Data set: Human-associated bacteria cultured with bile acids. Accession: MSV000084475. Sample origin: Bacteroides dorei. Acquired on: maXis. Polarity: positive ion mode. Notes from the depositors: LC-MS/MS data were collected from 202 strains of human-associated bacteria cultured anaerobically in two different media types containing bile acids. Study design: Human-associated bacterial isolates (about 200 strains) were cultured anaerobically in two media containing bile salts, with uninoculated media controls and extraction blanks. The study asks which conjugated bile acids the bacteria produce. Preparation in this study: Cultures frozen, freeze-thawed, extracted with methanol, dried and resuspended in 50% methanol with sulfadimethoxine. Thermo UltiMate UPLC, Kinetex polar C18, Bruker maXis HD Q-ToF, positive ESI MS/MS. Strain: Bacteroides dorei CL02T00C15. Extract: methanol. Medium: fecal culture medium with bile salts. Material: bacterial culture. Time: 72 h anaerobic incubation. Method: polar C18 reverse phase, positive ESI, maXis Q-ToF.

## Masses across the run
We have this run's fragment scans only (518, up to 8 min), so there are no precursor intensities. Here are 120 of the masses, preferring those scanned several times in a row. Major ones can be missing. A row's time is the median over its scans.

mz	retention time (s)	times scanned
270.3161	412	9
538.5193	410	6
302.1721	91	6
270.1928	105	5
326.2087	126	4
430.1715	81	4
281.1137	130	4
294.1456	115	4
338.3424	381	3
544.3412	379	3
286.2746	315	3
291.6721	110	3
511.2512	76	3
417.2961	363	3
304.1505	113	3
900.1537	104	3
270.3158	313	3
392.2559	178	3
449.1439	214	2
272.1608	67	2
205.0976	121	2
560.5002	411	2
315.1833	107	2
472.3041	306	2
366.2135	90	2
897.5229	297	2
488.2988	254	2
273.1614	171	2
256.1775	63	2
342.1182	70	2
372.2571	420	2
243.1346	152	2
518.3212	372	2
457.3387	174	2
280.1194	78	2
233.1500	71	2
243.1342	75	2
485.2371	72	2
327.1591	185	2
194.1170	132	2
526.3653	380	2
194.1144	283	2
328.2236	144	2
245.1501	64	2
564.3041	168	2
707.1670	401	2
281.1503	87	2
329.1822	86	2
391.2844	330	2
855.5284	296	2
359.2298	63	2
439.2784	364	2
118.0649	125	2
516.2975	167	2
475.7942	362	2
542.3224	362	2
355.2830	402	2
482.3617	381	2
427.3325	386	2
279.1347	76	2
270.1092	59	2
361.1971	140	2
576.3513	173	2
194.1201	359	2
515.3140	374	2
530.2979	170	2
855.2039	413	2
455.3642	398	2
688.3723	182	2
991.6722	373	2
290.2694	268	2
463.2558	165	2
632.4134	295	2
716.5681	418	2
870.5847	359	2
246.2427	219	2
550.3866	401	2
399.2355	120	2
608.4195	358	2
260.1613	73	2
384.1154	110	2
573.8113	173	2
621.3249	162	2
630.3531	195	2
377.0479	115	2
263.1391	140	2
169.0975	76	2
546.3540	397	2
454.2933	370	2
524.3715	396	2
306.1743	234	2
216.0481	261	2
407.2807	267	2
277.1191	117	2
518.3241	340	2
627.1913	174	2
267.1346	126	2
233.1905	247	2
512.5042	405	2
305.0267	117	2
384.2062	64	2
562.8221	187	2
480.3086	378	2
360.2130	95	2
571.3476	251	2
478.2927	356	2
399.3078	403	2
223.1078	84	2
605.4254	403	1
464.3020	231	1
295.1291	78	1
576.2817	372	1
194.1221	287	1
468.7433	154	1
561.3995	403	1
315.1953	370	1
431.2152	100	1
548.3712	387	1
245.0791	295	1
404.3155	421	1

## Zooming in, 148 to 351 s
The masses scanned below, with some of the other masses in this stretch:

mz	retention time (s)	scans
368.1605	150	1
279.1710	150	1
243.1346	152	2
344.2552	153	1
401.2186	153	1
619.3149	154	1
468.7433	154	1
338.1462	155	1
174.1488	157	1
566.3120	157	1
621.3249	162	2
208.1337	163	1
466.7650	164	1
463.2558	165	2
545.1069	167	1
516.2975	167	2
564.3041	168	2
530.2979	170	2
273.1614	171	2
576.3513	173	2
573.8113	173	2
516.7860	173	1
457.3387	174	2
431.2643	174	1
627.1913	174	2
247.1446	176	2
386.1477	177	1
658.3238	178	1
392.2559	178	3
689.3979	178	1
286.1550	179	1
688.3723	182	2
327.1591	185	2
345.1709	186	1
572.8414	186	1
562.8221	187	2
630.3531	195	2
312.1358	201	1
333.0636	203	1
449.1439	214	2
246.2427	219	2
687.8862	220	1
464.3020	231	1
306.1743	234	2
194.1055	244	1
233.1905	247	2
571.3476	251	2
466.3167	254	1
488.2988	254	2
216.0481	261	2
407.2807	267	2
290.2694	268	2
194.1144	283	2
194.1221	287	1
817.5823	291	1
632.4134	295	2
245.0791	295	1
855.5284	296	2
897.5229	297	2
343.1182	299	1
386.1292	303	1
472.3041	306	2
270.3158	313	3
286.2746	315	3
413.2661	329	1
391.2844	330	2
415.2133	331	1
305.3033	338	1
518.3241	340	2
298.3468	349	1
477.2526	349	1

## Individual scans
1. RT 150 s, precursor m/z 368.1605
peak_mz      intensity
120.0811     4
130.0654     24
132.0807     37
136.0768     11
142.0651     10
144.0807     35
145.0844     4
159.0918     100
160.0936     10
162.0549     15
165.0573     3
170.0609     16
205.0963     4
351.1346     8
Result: Tentatively Tryptophyltyrosine, NC(Cc1c[nH]c2ccccc12)C(=O)NC(Cc1ccc(O)cc1)C(=O)O or a related isomer (C20H21N3O4, [M+H]+).
Peaks:
  351.1346: C20H19N2O4+
  170.0609: C11H8NO+
  162.0549: C9H8NO2+
  159.0918: C10H11N2+
  144.0807: C10H10N+
  142.0651: C10H8N+
  132.0807: C9H10N+
  130.0654: C9H8N+

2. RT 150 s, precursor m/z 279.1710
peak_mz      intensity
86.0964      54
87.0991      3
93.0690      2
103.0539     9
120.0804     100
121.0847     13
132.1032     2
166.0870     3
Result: Tentatively H-Phe-Leu-OH, CC(C)CC(NC(=O)C(N)Cc1ccccc1)C(=O)O or a related isomer (C15H22N2O3, [M+H]+).
Peaks:
  120.0804: C8H10N+
  103.0539: C8H7+
  86.0964: C5H12N+

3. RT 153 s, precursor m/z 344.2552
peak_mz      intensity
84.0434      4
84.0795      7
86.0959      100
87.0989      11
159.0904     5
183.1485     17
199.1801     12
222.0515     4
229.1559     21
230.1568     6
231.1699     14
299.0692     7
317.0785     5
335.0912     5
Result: Likely formula C17H33N3O4 ([M+H]+, ion C17H34N3O4+).
Candidates for C17H33N3O4 [M+H]+, with the chance of each:
  Leu-Leu-Val, CC(C)CC(N)C(=O)NC(CC(C)C)C(=O)NC(C(=O)O)C(C)C: 0.08
  Ile-Leu-Val, CCC(C)C(N)C(=O)NC(CC(C)C)C(=O)NC(C(=O)O)C(C)C: 0.04
  not listed: 0.88
Peaks:
  231.1699: C11H23N2O3+
  229.1559: C11H21N2O3+
  199.1801: C11H23N2O+
  183.1485: C10H19N2O+
  86.0959: C5H12N+
  84.0434: C4H6NO+

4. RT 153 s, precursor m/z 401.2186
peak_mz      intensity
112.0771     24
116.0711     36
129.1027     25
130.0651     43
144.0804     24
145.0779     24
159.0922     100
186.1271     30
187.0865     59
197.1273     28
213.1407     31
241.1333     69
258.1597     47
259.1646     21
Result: Likely CC(C)C(NC(=O)C(N)Cc1c[nH]c2ccccc12)C(=O)N1CCCC1C(=O)O or a close isomer (C21H28N4O4, [M+H]+).
Peaks:
  258.1597: C15H20N3O+
  241.1333: C15H17N2O+
  197.1273: C10H17N2O2+
  187.0865: C11H11N2O+
  186.1271: C13H16N+
  159.0922: C10H11N2+
  144.0804: C10H10N+
  130.0651: C9H8N+
  129.1027: C6H13N2O+
  116.0711: C5H10NO2+

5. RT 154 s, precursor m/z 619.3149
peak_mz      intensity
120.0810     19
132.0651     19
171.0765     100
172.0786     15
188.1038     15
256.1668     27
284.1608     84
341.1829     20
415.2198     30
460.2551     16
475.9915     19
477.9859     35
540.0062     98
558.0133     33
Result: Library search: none. No formula scored well. Small ions: 132.0651 C5H10NO3+, 120.0810 C8H10N+.

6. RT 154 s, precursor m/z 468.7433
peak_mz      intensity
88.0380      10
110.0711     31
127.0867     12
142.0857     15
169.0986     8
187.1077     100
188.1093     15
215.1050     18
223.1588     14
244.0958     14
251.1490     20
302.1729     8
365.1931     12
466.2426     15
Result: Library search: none. No formula scored well. Small ions: 127.0867 C6H11N2O+.

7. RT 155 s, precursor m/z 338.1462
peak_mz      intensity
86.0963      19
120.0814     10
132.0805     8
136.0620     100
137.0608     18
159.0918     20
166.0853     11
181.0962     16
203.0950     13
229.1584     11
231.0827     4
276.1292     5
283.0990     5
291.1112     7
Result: Likely formula C14H19N5O5 ([M+H]+, ion C14H20N5O5+).
Candidates for C14H19N5O5 [M+H]+, with the chance of each:
  CCCC(=O)OC1C(O)C(CO)OC1n1cnc2c(N)ncnc21: 0.14
  CCOC(=O)CCC1OC(n2cnc3c(N)ncnc32)C(O)C1O: 0.10
  CCCC(=O)OCC1OC(n2cnc3c(N)ncnc32)C(O)C1O: 0.09
  Nc1ncnc2c1ncn2C1OC(CCCCC(=O)O)C(O)C1O: 0.05
  CC(C)C(=O)OC1C(CO)OC(n2cnc3c(N)ncnc32)C1O: 0.05
  not listed: 0.57
Peaks:
  203.0950: C12H13NO2+•
  181.0962: C9H13N2O2+
  166.0853: C9H12NO2+
  159.0918: C10H11N2+
  136.0620: C5H6N5+
  132.0805: C9H10N+
  120.0814: C8H10N+
  86.0963: C5H12N+

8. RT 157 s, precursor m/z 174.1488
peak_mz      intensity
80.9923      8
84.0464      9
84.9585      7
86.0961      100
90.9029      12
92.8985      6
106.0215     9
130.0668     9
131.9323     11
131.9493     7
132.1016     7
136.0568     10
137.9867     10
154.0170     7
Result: Likely formula C9H19NO2 ([M+H]+, ion C9H20NO2+). This scan alone may not settle the call.
Peaks:
  132.1016: C6H14NO2+
  86.0961: C5H12N+

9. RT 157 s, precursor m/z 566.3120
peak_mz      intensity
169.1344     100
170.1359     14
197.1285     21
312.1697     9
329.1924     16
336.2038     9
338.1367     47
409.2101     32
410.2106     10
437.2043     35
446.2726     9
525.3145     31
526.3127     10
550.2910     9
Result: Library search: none. No formula scored well. Small ions: 169.1344 C9H17N2O+.

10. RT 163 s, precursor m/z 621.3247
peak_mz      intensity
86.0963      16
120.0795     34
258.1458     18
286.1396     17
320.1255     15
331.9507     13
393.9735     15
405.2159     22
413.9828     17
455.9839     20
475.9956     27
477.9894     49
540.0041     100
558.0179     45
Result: Likely formula C29H44N6O9 ([M+H]+, ion C29H45N6O9+). Some main peaks are unassigned, so the spectrum may be mixed.

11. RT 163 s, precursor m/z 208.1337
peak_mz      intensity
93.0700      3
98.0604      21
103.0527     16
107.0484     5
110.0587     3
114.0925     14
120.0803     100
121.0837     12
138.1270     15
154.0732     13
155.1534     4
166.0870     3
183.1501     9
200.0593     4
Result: Composition C12H18NO2+; not identified further. This scan alone may not settle the call.
Peaks:
  138.1270: C9H16N+
  120.0803: C8H10N+
  107.0484: C7H7O+
  98.0604: C5H8NO+

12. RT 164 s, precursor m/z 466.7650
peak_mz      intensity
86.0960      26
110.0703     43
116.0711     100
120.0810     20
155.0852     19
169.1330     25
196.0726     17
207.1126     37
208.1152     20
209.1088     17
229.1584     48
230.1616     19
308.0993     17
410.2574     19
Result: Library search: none. No formula scored well. Small ions: 155.0852 C12H11+, 120.0810 C8H10N+, 116.0711 C5H10NO2+, 86.0960 C5H12N+.

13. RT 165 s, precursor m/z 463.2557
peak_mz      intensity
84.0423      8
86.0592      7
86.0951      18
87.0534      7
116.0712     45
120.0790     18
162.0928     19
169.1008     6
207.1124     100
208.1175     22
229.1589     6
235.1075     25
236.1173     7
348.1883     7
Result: Best ion formula, uncertain: C23H35N4O6+.
Peaks:
  236.1173: C15H14N3+
  235.1075: C12H15N2O3+
  229.1589: C16H21O+
  207.1124: C11H15N2O2+
  169.1008: C13H13+
  116.0712: C5H10NO2+
  86.0592: C4H8NO+

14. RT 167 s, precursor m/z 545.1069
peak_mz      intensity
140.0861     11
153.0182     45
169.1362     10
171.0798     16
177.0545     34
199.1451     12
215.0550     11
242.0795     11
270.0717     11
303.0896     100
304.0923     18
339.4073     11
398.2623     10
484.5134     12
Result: Best ion formula, uncertain: C22H26O14P+.

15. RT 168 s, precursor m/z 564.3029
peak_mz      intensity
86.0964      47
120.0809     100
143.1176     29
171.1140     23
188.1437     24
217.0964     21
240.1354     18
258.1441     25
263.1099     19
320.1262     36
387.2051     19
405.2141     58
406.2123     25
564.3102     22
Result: Best ion formula, uncertain: C27H42N5O8+. This scan alone may not settle the call.
Peaks:
  406.2123: C24H28N3O3+
  405.2141: C20H29N4O5+
  387.2051: C25H27N2O2+
  320.1262: C17H20O6+•
  258.1441: C11H20N3O4+
  217.0964: C12H13N2O2+
  188.1437: C13H18N+
  143.1176: C7H15N2O+
  120.0809: C8H10N+
  86.0964: C5H12N+

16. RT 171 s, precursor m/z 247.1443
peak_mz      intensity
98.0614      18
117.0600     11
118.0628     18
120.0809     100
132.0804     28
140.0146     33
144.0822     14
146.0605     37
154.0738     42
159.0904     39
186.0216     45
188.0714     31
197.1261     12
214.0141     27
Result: Best ion formula, uncertain: C14H19N2O2+.

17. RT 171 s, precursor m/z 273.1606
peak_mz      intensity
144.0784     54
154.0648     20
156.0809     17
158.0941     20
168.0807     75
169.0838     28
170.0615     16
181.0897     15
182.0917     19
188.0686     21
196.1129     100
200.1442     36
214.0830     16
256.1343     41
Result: Best ion formula, uncertain: C16H21N2O2+. This scan alone may not settle the call.

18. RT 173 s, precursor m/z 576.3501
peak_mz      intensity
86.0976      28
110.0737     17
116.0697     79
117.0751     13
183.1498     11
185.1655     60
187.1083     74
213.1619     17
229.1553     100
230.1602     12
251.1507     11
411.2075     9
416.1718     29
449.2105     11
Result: Best ion formula, uncertain: C28H46N7O6+. The call may need more than this one scan.
Candidates for C28H45N7O6 [M+H]+, with the chance of each:
  CC(C)CC(NC(=O)C1CCCN1C(=O)C(CC(C)C)NC(=O)C(N)Cc1cnc[nH]1)C(=O)N1CCCC1C(=O)O: 0.24
  not listed: 0.76
Peaks:
  251.1507: C12H19N4O2+
  229.1553: C11H21N2O3+
  187.1083: C8H15N2O3+
  185.1655: C10H21N2O+
  183.1498: C10H19N2O+
  116.0697: C5H10NO2+

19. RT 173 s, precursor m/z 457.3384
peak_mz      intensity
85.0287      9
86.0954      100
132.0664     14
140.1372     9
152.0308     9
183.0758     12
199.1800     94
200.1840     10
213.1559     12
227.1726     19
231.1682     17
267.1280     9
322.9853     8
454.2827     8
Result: Best ion formula, uncertain: C23H45N4O5+.
Peaks:
  199.1800: C11H23N2O+
  183.0758: C8H11N2O3+
  132.0664: C5H10NO3+
  86.0954: C5H12N+
  85.0287: C4H5O2+

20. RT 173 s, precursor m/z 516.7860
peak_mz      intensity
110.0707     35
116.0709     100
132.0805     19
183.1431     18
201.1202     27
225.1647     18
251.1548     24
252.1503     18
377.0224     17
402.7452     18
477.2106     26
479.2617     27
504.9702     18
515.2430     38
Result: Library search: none. No formula scored well. Small ions: 132.0805 C9H10N+, 116.0709 C5H10NO2+, 110.0707 C5H8N3+.

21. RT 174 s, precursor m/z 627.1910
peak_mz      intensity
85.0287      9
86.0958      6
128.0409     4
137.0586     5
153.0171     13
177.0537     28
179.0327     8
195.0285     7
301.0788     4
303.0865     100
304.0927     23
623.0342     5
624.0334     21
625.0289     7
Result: Likely formula C28H34O16 ([M+H]+, ion C28H35O16+). Likely class: Flavonoids.
Peaks:
  303.0865: C16H15O6+
  195.0285: C9H7O5+
  179.0327: C9H7O4+
  177.0537: C10H9O3+
  153.0171: C7H5O4+
  137.0586: C8H9O2+
  85.0287: C4H5O2+

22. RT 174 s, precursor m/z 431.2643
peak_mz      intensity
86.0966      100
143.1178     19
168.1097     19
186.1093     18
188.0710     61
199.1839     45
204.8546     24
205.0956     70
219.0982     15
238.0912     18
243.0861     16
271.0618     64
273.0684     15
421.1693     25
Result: Composition C23H35N4O4+; not identified further. This scan alone may not settle the call. Some main peaks are unassigned, so the spectrum may be mixed.

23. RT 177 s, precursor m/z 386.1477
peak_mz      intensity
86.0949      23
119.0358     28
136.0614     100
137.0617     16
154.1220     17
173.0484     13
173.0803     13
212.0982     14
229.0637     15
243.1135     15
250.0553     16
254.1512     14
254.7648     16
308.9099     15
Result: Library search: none. No formula scored well.

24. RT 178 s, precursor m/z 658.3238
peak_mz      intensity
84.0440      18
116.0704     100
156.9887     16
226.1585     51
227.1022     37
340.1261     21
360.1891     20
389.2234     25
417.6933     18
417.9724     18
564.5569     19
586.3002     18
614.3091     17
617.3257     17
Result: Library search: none. No formula scored well. Small ions: 116.0704 C5H10NO2+, 84.0440 C4H6NO+.

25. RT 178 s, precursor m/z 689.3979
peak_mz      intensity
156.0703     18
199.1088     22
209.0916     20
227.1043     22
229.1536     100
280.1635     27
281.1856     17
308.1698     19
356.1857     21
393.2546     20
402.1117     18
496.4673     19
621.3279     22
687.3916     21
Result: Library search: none. No formula scored well.

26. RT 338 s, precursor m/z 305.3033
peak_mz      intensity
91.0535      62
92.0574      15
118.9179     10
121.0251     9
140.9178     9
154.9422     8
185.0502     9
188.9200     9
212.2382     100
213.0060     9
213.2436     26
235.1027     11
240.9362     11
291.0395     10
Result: Likely Benzododecinium, CCCCCCCCCCCC[N+](C)(C)Cc1ccccc1 or a close isomer (C21H38N, [M]+). What was isolated is the M+1 isotope of that ion.

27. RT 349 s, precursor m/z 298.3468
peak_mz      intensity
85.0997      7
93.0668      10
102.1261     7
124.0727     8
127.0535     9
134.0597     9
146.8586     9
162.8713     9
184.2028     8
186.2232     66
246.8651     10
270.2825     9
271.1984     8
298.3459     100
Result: Best ion formula, uncertain: C20H44N+.

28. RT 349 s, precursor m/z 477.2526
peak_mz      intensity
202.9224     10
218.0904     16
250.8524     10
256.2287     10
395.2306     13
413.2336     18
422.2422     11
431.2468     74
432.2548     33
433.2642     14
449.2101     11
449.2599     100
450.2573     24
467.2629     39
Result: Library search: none. No formula scored well. Precursor loses CH2O2 to 431.2468, CH2O2 + H2O to 413.2336.

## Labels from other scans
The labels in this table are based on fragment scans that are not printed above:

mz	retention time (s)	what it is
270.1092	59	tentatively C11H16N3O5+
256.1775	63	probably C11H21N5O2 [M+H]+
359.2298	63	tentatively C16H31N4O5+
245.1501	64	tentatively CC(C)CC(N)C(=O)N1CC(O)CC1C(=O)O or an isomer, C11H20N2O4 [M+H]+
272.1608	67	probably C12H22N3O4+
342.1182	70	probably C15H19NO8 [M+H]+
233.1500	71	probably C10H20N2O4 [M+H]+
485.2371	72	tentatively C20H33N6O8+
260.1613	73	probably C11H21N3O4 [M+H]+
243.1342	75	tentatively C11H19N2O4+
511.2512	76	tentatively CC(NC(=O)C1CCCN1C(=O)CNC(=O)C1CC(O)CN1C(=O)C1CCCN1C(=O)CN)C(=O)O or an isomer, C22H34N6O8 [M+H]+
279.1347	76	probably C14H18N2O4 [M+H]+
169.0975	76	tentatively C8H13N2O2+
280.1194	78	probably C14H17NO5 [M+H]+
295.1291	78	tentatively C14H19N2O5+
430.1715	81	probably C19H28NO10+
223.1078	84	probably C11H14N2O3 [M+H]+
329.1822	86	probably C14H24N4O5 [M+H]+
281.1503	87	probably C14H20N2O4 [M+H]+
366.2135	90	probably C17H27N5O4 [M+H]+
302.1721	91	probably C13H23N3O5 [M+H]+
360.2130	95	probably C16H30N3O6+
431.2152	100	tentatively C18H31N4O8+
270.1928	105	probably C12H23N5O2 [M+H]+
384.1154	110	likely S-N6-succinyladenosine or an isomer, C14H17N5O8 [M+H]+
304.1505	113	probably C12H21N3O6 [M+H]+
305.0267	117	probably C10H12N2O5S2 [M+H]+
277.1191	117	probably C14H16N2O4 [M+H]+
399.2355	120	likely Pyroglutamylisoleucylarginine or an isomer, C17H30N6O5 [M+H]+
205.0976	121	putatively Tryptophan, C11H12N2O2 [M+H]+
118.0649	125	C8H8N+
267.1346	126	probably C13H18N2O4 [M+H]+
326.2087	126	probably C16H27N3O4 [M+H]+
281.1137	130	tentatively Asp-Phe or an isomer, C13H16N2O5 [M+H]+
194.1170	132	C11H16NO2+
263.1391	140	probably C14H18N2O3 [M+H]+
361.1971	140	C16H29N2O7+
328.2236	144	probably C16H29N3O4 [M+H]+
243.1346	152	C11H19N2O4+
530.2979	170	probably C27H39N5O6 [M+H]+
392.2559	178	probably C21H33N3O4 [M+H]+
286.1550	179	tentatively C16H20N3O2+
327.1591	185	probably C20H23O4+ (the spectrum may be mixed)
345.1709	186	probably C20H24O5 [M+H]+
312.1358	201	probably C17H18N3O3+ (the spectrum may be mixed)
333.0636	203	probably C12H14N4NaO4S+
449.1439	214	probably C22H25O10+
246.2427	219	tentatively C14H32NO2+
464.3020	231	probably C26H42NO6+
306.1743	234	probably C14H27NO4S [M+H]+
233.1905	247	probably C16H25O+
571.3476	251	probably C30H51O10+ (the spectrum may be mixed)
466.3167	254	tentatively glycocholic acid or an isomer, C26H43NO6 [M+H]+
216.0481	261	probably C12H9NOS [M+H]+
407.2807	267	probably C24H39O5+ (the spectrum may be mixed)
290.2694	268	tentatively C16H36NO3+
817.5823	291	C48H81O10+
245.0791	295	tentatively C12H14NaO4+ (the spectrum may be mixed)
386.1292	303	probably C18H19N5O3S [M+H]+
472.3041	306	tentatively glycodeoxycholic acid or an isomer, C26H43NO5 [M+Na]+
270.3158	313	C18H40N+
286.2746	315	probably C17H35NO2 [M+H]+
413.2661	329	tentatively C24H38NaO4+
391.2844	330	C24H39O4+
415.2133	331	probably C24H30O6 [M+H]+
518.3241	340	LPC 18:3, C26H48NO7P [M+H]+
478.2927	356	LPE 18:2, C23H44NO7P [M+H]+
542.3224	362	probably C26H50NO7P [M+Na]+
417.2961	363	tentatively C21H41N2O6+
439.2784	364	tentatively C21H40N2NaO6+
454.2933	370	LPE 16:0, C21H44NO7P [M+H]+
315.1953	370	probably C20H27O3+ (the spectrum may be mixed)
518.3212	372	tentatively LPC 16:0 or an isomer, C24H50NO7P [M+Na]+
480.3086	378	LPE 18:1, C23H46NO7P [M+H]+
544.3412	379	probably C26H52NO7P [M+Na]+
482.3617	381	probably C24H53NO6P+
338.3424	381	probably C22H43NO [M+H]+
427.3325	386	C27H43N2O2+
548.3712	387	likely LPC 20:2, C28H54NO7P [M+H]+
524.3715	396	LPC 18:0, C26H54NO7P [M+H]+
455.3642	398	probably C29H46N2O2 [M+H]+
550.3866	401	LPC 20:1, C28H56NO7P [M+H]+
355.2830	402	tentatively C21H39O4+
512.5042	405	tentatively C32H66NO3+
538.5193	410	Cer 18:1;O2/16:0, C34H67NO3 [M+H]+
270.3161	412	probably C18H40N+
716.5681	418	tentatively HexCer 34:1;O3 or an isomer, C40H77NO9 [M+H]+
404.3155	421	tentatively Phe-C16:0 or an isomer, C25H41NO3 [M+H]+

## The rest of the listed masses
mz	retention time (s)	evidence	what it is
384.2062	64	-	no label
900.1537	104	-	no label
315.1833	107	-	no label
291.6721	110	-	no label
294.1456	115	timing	probably [M+NH4]+ of the molecule that gives 277.1191 (C14H16N2O4)
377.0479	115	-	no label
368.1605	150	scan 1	tentatively Tryptophyltyrosine or an isomer, C20H21N3O4 [M+H]+
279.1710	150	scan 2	tentatively H-Phe-Leu-OH or an isomer, C15H22N2O3 [M+H]+
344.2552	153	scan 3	probably C17H33N3O4 [M+H]+
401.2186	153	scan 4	likely CC(C)C(NC(=O)C(N)Cc1c[nH]c2ccccc12)C(=O)N1CCCC1C(=O)O or an isomer, C21H28N4O4 [M+H]+
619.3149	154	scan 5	no label
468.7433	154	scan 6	no label
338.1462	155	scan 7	probably C14H19N5O5 [M+H]+
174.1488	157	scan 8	probably C9H19NO2 [M+H]+
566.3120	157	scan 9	no label
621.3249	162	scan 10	probably C29H44N6O9 [M+H]+ (the spectrum may be mixed)
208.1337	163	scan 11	probably C12H18NO2+
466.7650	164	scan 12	no label
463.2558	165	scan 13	tentatively C23H35N4O6+
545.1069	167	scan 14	tentatively C22H26O14P+
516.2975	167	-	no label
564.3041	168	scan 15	tentatively C27H42N5O8+
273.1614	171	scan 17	tentatively C16H21N2O2+
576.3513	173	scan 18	tentatively C28H46N7O6+
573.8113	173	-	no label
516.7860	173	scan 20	no label
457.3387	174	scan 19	tentatively C23H45N4O5+
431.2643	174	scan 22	probably C23H35N4O4+ (the spectrum may be mixed)
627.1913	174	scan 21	probably C28H34O16 [M+H]+
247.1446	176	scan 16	tentatively C14H19N2O2+
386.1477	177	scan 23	no label
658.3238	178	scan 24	no label
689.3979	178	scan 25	no label
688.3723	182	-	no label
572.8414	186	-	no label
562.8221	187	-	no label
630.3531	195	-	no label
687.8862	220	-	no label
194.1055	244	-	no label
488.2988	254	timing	probably [M+Na]+ of the molecule that gives 466.3167 (tentatively glycocholic acid or an isomer)
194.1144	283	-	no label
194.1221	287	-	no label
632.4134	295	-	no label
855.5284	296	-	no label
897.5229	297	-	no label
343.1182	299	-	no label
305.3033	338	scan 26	perhaps an isotope peak of C21H38N+
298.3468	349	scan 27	tentatively C20H44N+
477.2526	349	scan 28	no label
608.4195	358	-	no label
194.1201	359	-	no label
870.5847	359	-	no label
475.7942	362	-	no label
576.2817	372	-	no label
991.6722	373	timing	probably [2M+H]+ of the molecule that gives 518.3212 (tentatively LPC 16:0 or an isomer)
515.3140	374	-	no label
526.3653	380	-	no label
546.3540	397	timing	probably [M+Na]+ of the molecule that gives 524.3715 (LPC 18:0)
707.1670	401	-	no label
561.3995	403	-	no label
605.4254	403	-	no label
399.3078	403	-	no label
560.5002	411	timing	probably [M+Na]+ of the molecule that gives 538.5193 (Cer 18:1;O2/16:0)
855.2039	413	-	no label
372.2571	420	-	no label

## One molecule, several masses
- At 117 s, 2 masses probably come from one molecule, C14H16N2O4: 277.1191 [M+H]+ and 294.1456 [M+NH4]+.
- At 254 s, 2 masses probably come from one molecule, tentatively glycocholic acid or an isomer (C26H43NO6): 466.3167 [M+H]+ and 488.2988 [M+Na]+.
- At 372 s, 2 masses probably come from one molecule, tentatively LPC 16:0 or an isomer (C24H50NO7P): 518.3212 [M+Na]+ and 991.6722 [2M+H]+.
- At 396 s, 2 masses probably come from one molecule, LPC 18:0 (C26H54NO7P): 524.3715 [M+H]+ and 546.3540 [M+Na]+.
- At 410 s, 2 masses probably come from one molecule, Cer 18:1;O2/16:0 (C34H67NO3): 538.5193 [M+H]+ and 560.5002 [M+Na]+.